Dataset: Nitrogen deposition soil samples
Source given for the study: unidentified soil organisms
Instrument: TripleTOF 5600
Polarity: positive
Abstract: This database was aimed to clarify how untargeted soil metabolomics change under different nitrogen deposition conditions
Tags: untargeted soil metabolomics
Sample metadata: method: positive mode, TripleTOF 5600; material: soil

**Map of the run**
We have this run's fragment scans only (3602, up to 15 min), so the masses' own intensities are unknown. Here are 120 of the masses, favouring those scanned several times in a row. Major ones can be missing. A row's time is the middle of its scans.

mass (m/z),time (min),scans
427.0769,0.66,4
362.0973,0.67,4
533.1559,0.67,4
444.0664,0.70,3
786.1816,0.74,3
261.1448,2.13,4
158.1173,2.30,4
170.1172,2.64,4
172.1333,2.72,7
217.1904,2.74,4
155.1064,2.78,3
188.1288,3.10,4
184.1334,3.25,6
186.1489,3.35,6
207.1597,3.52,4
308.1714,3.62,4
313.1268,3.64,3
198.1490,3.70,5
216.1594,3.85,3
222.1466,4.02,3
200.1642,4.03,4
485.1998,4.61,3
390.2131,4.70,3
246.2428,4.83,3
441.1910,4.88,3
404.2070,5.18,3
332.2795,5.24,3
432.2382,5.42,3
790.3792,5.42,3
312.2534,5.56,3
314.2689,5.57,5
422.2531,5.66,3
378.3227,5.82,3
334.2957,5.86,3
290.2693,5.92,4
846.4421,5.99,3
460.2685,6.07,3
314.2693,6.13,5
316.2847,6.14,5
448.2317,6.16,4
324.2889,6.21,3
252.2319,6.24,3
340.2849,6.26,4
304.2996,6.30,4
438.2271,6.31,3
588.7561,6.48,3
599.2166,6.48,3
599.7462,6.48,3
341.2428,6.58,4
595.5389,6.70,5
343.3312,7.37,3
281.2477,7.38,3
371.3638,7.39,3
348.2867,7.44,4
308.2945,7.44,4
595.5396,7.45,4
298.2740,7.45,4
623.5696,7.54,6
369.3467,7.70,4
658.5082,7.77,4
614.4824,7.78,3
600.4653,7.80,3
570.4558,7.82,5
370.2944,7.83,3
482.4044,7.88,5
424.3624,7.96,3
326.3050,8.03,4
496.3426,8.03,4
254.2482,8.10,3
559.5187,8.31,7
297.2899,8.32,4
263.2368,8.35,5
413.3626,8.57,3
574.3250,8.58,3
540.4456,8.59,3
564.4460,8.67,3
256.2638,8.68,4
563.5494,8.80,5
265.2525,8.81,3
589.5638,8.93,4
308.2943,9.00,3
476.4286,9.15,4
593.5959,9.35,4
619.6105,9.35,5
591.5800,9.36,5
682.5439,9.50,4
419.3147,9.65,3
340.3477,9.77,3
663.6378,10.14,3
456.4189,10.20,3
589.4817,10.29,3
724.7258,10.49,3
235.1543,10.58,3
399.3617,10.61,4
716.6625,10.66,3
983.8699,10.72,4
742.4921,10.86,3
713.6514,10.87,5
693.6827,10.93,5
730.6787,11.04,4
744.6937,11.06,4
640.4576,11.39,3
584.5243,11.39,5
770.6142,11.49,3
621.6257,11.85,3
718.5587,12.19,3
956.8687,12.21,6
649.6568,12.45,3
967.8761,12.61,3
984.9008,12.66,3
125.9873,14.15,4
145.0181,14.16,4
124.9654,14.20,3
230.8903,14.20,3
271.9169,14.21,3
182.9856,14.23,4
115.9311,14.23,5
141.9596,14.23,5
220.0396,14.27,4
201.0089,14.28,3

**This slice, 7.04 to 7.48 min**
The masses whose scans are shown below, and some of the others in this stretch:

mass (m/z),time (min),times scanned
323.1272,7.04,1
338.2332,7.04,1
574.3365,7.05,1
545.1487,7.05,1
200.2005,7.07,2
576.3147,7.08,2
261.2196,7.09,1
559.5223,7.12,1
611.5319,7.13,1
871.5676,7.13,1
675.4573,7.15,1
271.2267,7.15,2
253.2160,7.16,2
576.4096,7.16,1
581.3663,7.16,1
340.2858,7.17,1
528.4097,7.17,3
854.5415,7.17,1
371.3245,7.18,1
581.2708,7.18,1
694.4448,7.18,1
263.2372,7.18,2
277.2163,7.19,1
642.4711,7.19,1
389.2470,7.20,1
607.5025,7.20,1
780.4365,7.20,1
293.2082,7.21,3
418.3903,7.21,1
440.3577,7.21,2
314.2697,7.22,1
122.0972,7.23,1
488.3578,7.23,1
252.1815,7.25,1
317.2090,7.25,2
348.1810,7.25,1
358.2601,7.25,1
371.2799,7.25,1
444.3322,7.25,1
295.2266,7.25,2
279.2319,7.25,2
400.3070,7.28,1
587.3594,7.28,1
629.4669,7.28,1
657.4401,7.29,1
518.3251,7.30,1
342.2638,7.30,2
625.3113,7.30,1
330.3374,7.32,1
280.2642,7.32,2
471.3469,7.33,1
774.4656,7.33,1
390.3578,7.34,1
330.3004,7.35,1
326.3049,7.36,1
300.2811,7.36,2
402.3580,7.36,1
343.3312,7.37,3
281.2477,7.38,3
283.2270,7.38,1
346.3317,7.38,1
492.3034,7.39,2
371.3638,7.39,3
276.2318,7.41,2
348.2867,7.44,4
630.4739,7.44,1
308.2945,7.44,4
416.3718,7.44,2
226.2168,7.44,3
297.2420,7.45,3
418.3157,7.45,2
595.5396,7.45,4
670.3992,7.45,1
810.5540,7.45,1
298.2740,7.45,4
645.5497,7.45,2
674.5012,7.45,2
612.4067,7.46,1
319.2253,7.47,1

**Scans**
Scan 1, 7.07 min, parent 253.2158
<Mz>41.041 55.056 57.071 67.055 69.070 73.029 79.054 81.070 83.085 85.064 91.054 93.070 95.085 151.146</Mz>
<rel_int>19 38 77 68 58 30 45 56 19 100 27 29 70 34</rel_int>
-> Ion formula C16H29O2+; adduct and structure open. Confidence 1.00.
Annotated peaks:
57.071 = C4H9+
67.055 = C5H7+
69.070 = C5H9+
73.029 = C3H5O2+
79.054 = C6H7+
81.070 = C6H9+
83.085 = C6H11+
85.064 = C5H9O+
91.054 = C7H7+
93.070 = C7H9+
95.085 = C7H11+

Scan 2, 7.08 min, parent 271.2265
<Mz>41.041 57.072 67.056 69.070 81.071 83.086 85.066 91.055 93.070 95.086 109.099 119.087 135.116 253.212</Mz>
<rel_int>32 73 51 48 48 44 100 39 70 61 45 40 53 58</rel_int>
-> Ion C16H31O3+, likely [M+H]+ of C16H30O3; structure open. Confidence 0.93. Likely class: Fatty Acyls.
Annotated peaks:
67.056 = C5H7+
69.070 = C5H9+
81.071 = C6H9+
83.086 = C6H11+
85.066 = C5H9O+
91.055 = C7H7+
93.070 = C7H9+
95.086 = C7H11+
119.087 = C9H11+
135.116 = C10H15+

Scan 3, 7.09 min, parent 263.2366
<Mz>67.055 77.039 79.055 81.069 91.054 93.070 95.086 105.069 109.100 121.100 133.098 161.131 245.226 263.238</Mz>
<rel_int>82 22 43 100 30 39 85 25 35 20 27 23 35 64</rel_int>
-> Ion formula C18H31O+; adduct and structure open. Confidence 1.00. Likely class: Fatty Acyls.
Annotated peaks:
67.055 = C5H7+
77.039 = C6H5+
79.055 = C6H7+
81.069 = C6H9+
91.054 = C7H7+
93.070 = C7H9+
95.086 = C7H11+
105.069 = C8H9+
109.100 = C8H13+
121.100 = C9H13+
161.131 = C12H17+
245.226 = C18H29+ (loss of H2O)
263.238 = C18H31O+ (precursor)

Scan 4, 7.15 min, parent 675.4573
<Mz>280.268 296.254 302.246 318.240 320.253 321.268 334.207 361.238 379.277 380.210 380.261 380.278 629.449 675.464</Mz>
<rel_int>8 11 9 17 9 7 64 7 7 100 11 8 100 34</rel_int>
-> Losses from the precursor: CH2O2 to 629.449. Tentative formulas, best first: C38H63N2O8+, score 0.32.

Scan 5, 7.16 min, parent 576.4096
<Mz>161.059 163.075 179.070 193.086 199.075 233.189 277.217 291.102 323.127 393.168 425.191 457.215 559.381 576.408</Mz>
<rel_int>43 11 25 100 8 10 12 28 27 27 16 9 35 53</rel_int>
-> Tentatively Anapoe-X-114, CC(C)(C)CC(C)(C)c1ccc(OCCOCCOCCOCCOCCOCCOCCOCCO)cc1 or a related isomer (C30H54O9, [M+NH4]+). Confidence 0.51. Likely class: Benzene and substituted derivatives.
Annotated peaks:
161.059 = C10H9O2+
163.075 = C10H11O2+
179.070 = C10H11O3+
193.086 = C11H13O3+
199.075 = C13H11O2+
233.189 = C16H25O+
277.217 = C18H29O2+
559.381 = C30H55O9+ (loss of NH3)
576.408 = C30H58NO9+ (precursor)
Possible structures for C30H54O9 [M+NH4]+ (probability):
Anapoe-X-114, CC(C)(C)CC(C)(C)c1ccc(OCCOCCOCCOCCOCCOCCOCCOCCO)cc1: 41%
CCCCCCCCc1ccc(OCCOCCOCCOCCOCCOCCOCCOCCO)cc1: 6%
not listed: 53%

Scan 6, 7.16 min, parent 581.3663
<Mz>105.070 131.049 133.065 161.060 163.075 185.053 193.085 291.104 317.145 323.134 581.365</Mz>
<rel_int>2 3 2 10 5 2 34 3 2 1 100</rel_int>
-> Elutes with scan 5, and together they fit one molecule, C30H54O9, as [M+NH4]+ there and [M+Na]+ here. So this ion is probably C30H54NaO9+.
Annotated peaks:
105.070 = C8H9+
131.049 = C9H7O+
133.065 = C9H9O+
161.060 = C10H9O2+
163.075 = C10H11O2+
581.365 = C30H54NaO9+ (precursor)

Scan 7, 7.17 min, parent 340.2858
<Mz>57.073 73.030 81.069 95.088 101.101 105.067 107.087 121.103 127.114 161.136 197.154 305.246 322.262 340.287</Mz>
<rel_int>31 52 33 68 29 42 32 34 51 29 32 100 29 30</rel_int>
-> Tentative composition C20H38NO3+.

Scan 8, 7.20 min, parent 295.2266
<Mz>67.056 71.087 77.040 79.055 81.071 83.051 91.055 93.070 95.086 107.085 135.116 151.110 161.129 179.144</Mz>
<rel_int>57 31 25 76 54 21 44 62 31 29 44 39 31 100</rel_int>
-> Ion formula C18H31O3+; adduct and structure open. Confidence 1.00.
Annotated peaks:
67.056 = C5H7+
71.087 = C5H11+
77.040 = C6H5+
79.055 = C6H7+
81.071 = C6H9+
91.055 = C7H7+
93.070 = C7H9+
95.086 = C7H11+
107.085 = C8H11+
135.116 = C10H15+
179.144 = C12H19O+

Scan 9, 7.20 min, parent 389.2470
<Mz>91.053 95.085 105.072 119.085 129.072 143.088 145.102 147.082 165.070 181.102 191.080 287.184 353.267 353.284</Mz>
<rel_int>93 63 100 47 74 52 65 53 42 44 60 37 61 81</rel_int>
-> Unknown.

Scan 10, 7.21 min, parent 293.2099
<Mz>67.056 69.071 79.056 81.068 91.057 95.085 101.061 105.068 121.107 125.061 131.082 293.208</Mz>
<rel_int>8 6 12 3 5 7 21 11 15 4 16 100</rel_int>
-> Appears at about the same time as scan 2, and together they fit one molecule, C16H30O3, as [M+H]+ there and [M+Na]+ here. Going by this scan only: Tentative composition C18H29O3+. Confidence 0.84.
Annotated peaks:
67.056 = C5H7+
69.071 = C5H9+
79.056 = C6H7+
81.068 = C6H9+
95.085 = C7H11+
101.061 = C5H9O2+
125.061 = C7H9O2+
293.208 = C18H29O3+ (precursor)

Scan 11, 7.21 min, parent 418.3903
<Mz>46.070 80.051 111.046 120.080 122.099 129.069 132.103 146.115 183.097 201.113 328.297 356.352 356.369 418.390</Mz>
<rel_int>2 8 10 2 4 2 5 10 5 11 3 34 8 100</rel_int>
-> Tentative composition C24H52NO4+. This scan alone may not settle the call. Confidence 0.75.
Annotated peaks:
80.051 = C5H6N+
120.080 = C8H10N+
132.103 = C6H14NO2+
356.352 = C22H46NO2+ (loss of C2H6O2)
418.390 = C24H52NO4+ (precursor)

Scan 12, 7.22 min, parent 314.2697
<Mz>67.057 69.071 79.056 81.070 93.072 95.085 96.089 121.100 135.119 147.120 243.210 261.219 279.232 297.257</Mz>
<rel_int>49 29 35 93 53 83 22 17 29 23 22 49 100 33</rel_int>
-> Ion formula C18H36NO3+; adduct and structure open. This ion alone may not settle the call.

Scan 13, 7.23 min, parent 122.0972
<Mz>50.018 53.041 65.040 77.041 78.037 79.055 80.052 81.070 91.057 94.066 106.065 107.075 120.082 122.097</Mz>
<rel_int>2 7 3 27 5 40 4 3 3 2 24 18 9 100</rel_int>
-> Tentative composition C8H12N+. This scan alone may not settle the call.

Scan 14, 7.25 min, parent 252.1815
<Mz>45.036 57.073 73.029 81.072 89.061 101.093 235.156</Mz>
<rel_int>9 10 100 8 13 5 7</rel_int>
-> Tentatively 2-[2-(2-butoxyethoxy)ethoxy]ethyl formate, CCCCOCCOCCOCCOC=O or a related isomer (C11H22O5, [M+NH4]+). Confidence 0.52. Likely class: Carboxylic acids and derivatives.
Annotated peaks:
73.029 = C3H5O2+
81.072 = C6H9+
89.061 = C4H9O2+
235.156 = C11H23O5+ (loss of NH3)
Possible structures for C11H22O5 [M+NH4]+ (probability):
2-[2-(2-butoxyethoxy)ethoxy]ethyl formate, CCCCOCCOCCOCCOC=O: 41%
not listed: 59%

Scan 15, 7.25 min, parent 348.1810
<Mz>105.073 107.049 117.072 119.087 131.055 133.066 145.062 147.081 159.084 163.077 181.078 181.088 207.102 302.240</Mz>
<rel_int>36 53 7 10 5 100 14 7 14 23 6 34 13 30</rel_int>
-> Ion formula C19H26NO5+; adduct and structure open. Confidence 1.00.
Annotated peaks:
107.049 = C7H7O+
119.087 = C9H11+
133.066 = C9H9O+
147.081 = C10H11O+
163.077 = C10H11O2+
207.102 = C12H15O3+

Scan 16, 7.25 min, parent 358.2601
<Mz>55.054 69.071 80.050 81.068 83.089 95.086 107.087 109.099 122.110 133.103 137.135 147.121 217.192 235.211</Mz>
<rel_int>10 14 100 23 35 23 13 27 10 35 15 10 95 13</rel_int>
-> Small ions: 95.086 C7H11+, 80.050 C5H6N+, 69.071 C5H9+, 55.054 C4H7+.

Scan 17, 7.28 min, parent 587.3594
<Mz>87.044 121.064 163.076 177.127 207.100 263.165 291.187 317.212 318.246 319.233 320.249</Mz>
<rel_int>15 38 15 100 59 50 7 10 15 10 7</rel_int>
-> [M+H]+ of C34H50O8; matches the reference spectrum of Cc1cc(CCC(=O)OCCOCCOCCOC(=O)CCc2cc(C)c(O)c(C(C)(C)C)c2)cc(C(C)(C)C)c1O.
Annotated peaks:
87.044 = C4H7O2+
121.064 = C8H9O+
163.076 = C10H11O2+
177.127 = C12H17O+
207.100 = C12H15O3+
263.165 = C16H23O3+

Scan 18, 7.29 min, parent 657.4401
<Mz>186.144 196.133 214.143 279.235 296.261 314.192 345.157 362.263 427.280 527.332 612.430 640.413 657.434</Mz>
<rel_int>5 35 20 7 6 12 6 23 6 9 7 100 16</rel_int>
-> Formula C33H57N3O9, ion [M+NH4]+. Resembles Enniatin B (CC(C)C1OC(=O)C(C(C)C)N(C)C(=O)C(C(C)C)OC(=O)C(C(C)C)N(C)C(=O)C(C(C)C)OC(=O)C(C(C)C)N(C)C1=O) but not peak for peak; possibly an isomer.
Annotated peaks:
196.133 = C11H18NO2+
214.143 = C11H20NO3+
527.332 = C27H47N2O8+
640.413 = C33H58N3O9+ (loss of NH3)

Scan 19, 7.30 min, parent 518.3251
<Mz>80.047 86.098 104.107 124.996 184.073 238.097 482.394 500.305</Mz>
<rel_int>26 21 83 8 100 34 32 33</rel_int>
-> Lipid: LPC 18:3 (C26H48NO7P, [M+H]+).
Annotated peaks:
104.107 = C5H14NO+
184.073 = C5H15NO4P+

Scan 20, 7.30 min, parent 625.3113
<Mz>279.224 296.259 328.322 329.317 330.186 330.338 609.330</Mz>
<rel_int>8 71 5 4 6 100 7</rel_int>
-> Elutes with scan 17, and together they fit one molecule, C34H50O8, as [M+H]+ there and [M+K]+ here. So this ion is probably C34H50KO8+.

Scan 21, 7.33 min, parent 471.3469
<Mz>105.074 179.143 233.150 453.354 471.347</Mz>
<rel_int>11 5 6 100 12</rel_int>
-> Tentative composition C30H47O4+. Some main peaks are unassigned, so the spectrum may be mixed.

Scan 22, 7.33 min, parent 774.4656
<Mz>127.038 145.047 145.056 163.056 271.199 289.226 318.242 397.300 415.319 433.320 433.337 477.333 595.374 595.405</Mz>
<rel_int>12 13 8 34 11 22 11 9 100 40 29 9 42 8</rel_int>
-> Tentative composition C39H68NO14+. Confidence 0.64.
Annotated peaks:
127.038 = C6H7O3+
163.056 = C13H7+
318.242 = C20H32NO2+
415.319 = C27H43O3+
595.374 = C29H55O12+

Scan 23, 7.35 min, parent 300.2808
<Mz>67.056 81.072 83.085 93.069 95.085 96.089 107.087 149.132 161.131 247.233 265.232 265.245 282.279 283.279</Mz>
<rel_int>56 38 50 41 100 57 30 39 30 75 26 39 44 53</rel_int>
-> Tentative composition C18H36NO2+. What was isolated is the M+2 isotope of that ion.

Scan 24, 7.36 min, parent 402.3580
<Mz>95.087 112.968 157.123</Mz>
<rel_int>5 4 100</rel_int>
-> Tentative formulas, best first: C23H48NO4+, score 0.74. If C23H48NO4+: assigned product ions: 157.123 C9H17O2+, 95.087 C7H11+.

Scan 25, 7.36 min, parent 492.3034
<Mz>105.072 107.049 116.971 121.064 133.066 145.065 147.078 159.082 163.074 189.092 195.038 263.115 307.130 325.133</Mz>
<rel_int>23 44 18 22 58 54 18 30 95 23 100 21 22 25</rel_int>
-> No annotation.

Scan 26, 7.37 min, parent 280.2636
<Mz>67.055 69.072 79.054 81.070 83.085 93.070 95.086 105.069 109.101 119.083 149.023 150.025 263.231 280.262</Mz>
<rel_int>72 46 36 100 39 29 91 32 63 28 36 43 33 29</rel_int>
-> Tentatively the lipid FA 18:2 amide (C18H33NO, [M+H]+). Confidence 0.65.
Annotated peaks:
67.055 = C5H7+
79.054 = C6H7+
81.070 = C6H9+
83.085 = C6H11+
93.070 = C7H9+
95.086 = C7H11+
105.069 = C8H9+
109.101 = C8H13+
280.262 = C18H34NO+ (precursor)

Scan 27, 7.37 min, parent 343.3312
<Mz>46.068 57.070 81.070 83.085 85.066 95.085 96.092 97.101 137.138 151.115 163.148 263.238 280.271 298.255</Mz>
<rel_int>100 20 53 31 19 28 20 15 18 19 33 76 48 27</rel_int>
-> Tentative composition C20H43N2O2+. This ion alone may not settle the call.

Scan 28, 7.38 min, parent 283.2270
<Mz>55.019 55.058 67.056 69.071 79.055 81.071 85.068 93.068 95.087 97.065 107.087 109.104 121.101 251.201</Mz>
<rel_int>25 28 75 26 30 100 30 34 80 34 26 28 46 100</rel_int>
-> Ion formula C17H31O3+; adduct and structure open. Confidence 0.98.
Annotated peaks:
55.019 = C3H3O+
67.056 = C5H7+
69.071 = C5H9+
79.055 = C6H7+
81.071 = C6H9+
93.068 = C7H9+
95.087 = C7H11+
97.065 = C6H9O+
107.087 = C8H11+
121.101 = C9H13+
251.201 = C16H27O2+ (loss of CH4O)

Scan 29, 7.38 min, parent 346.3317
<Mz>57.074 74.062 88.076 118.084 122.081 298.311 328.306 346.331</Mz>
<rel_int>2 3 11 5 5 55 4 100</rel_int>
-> Ion formula C20H44NO3+; adduct and structure open. Confidence 1.00. Likely class: Organonitrogen compounds.
Annotated peaks:
88.076 = C4H10NO+
122.081 = C4H12NO3+
298.311 = C19H40NO+ (loss of CH4O2)
346.331 = C20H44NO3+ (precursor)
Possible structures for C20H44NO3 [M]+ (probability):
CCCCCCCCCCCCCCCC[N+](O)(CCO)CCO (in silico): 18%
not listed: 82%

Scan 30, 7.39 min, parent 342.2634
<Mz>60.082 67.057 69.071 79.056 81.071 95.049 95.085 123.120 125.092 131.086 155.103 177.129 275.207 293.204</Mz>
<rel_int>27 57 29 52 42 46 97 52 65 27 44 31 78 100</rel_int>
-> Tentative composition C19H36NO4+.

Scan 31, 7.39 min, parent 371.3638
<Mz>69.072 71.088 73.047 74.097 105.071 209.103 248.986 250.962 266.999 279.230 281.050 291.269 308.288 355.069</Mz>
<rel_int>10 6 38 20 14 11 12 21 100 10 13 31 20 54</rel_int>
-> Small ions: 74.097 C4H12N+.

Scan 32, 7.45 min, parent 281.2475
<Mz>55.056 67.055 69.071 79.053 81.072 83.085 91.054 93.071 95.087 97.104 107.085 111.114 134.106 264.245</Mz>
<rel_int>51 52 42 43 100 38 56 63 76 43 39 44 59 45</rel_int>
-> Ion formula C18H33O2+; adduct and structure open. Some main peaks are unassigned, so the spectrum may be mixed.

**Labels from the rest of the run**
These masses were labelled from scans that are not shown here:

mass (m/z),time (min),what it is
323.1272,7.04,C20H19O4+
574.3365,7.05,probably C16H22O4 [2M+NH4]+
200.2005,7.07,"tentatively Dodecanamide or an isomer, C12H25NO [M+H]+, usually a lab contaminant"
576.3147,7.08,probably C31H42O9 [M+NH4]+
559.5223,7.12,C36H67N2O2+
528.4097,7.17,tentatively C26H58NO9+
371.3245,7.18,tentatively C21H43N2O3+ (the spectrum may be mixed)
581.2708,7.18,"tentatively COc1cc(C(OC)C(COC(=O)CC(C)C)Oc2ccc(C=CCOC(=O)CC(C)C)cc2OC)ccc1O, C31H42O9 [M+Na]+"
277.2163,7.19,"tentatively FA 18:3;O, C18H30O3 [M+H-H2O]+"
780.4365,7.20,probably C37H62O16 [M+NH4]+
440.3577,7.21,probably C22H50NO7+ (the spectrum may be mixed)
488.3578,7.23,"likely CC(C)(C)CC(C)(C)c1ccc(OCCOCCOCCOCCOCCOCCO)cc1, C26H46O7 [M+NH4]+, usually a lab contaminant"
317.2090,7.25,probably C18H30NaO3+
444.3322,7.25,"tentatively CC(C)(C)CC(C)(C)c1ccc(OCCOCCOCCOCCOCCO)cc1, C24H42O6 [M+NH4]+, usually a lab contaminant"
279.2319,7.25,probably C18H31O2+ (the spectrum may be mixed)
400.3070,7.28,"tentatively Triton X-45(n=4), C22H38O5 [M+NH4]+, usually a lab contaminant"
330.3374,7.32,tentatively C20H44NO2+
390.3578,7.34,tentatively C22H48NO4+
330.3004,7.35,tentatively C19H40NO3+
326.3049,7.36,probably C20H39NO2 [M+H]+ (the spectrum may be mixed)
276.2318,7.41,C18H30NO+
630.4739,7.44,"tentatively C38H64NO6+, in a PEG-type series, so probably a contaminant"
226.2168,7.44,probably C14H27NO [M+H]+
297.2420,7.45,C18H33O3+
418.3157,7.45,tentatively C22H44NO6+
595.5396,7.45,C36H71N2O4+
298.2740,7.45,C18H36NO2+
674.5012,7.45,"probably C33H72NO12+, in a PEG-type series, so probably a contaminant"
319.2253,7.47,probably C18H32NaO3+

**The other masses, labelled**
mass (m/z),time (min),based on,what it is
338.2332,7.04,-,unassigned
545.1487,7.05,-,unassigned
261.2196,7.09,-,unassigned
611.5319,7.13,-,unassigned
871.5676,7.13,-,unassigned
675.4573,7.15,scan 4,unassigned
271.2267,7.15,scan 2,probably C16H30O3 [M+H]+
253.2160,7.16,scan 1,C16H29O2+
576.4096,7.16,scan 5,"tentatively Anapoe-X-114 or an isomer, C30H54O9 [M+NH4]+, usually a lab contaminant"
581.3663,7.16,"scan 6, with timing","probably [M+Na]+ of the molecule that gives 576.4096 (tentatively Anapoe-X-114 or an isomer), usually a lab contaminant"
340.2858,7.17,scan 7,tentatively C20H38NO3+
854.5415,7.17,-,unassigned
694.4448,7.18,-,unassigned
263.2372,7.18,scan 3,C18H31O+
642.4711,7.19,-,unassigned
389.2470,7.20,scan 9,unassigned
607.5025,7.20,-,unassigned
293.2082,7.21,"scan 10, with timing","tentatively C18H29O3+, though it may just be [M+Na]+ of the molecule that gives 271.2267 (C16H30O3)"
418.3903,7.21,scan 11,tentatively C24H52NO4+
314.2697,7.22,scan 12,probably C18H36NO3+
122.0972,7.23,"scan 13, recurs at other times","tentatively C8H12N+ (perhaps background, or a peak's tail)"
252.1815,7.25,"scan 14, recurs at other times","tentatively 2-[2-(2-butoxyethoxy)ethoxy]ethyl formate or an isomer, C11H22O5 [M+NH4]+, usually a lab contaminant (perhaps background, or a peak's tail)"
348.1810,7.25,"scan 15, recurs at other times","C19H26NO5+ (perhaps background, or a peak's tail)"
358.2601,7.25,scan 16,unassigned
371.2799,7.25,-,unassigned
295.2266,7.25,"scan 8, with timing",probably [M+H]+ of the molecule that gives 277.2163 (tentatively FA 18:3;O)
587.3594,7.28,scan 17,"putatively Cc1cc(CCC(=O)OCCOCCOCCOC(=O)CCc2cc(C)c(O)c(C(C)(C)C)c2)cc(C(C)(C)C)c1O, C34H50O8 [M+H]+, usually a lab contaminant"
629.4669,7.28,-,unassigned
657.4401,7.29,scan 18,"tentatively Enniatin B or an isomer, C33H57N3O9 [M+NH4]+"
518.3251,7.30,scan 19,"LPC 18:3, C26H48NO7P [M+H]+"
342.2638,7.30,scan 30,tentatively C19H36NO4+
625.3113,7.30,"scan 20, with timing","probably [M+K]+ of the molecule that gives 587.3594 (C34H50O8), usually a lab contaminant"
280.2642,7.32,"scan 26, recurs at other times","tentatively FA 18:2 amide, C18H33NO [M+H]+ (perhaps background, or a peak's tail)"
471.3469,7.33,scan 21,tentatively C30H47O4+ (the spectrum may be mixed)
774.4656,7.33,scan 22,tentatively C39H68NO14+
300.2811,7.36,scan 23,perhaps an isotope peak of C18H36NO2+
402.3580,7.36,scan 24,unassigned
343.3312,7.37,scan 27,tentatively C20H43N2O2+
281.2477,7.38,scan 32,probably C18H33O2+ (the spectrum may be mixed)
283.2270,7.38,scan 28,C17H31O3+
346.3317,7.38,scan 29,C20H44NO3+
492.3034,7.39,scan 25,unassigned
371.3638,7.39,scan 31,unassigned
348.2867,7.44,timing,probably [M+Na]+ of the molecule that gives 326.3049 (C20H39NO2)
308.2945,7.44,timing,probably [M+H-H2O]+ of the molecule that gives 326.3049 (C20H39NO2)
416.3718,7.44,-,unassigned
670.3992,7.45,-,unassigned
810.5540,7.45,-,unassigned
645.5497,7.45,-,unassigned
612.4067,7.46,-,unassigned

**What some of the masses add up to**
- At 7.16 min, 2 masses probably come from one molecule, tentatively Anapoe-X-114 or an isomer (C30H54O9), usually a lab contaminant: 576.4096 [M+NH4]+ and 581.3663 [M+Na]+.
- At 7.19 min, 2 masses probably come from one molecule, tentatively FA 18:3;O (C18H30O3): 277.2163 [M+H-H2O]+ and 295.2266 [M+H]+.
- At 7.28 min, 2 masses probably come from one molecule, putatively Cc1cc(CCC(=O)OCCOCCOCCOC(=O)CCc2cc(C)c(O)c(C(C)(C)C)c2)cc(C(C)(C)C)c1O (C34H50O8), usually a lab contaminant: 587.3594 [M+H]+ and 625.3113 [M+K]+.
- At 7.36 min, 3 masses probably come from one molecule, C20H39NO2: 326.3049 [M+H]+, 348.2867 [M+Na]+ and 308.2945 [M+H-H2O]+.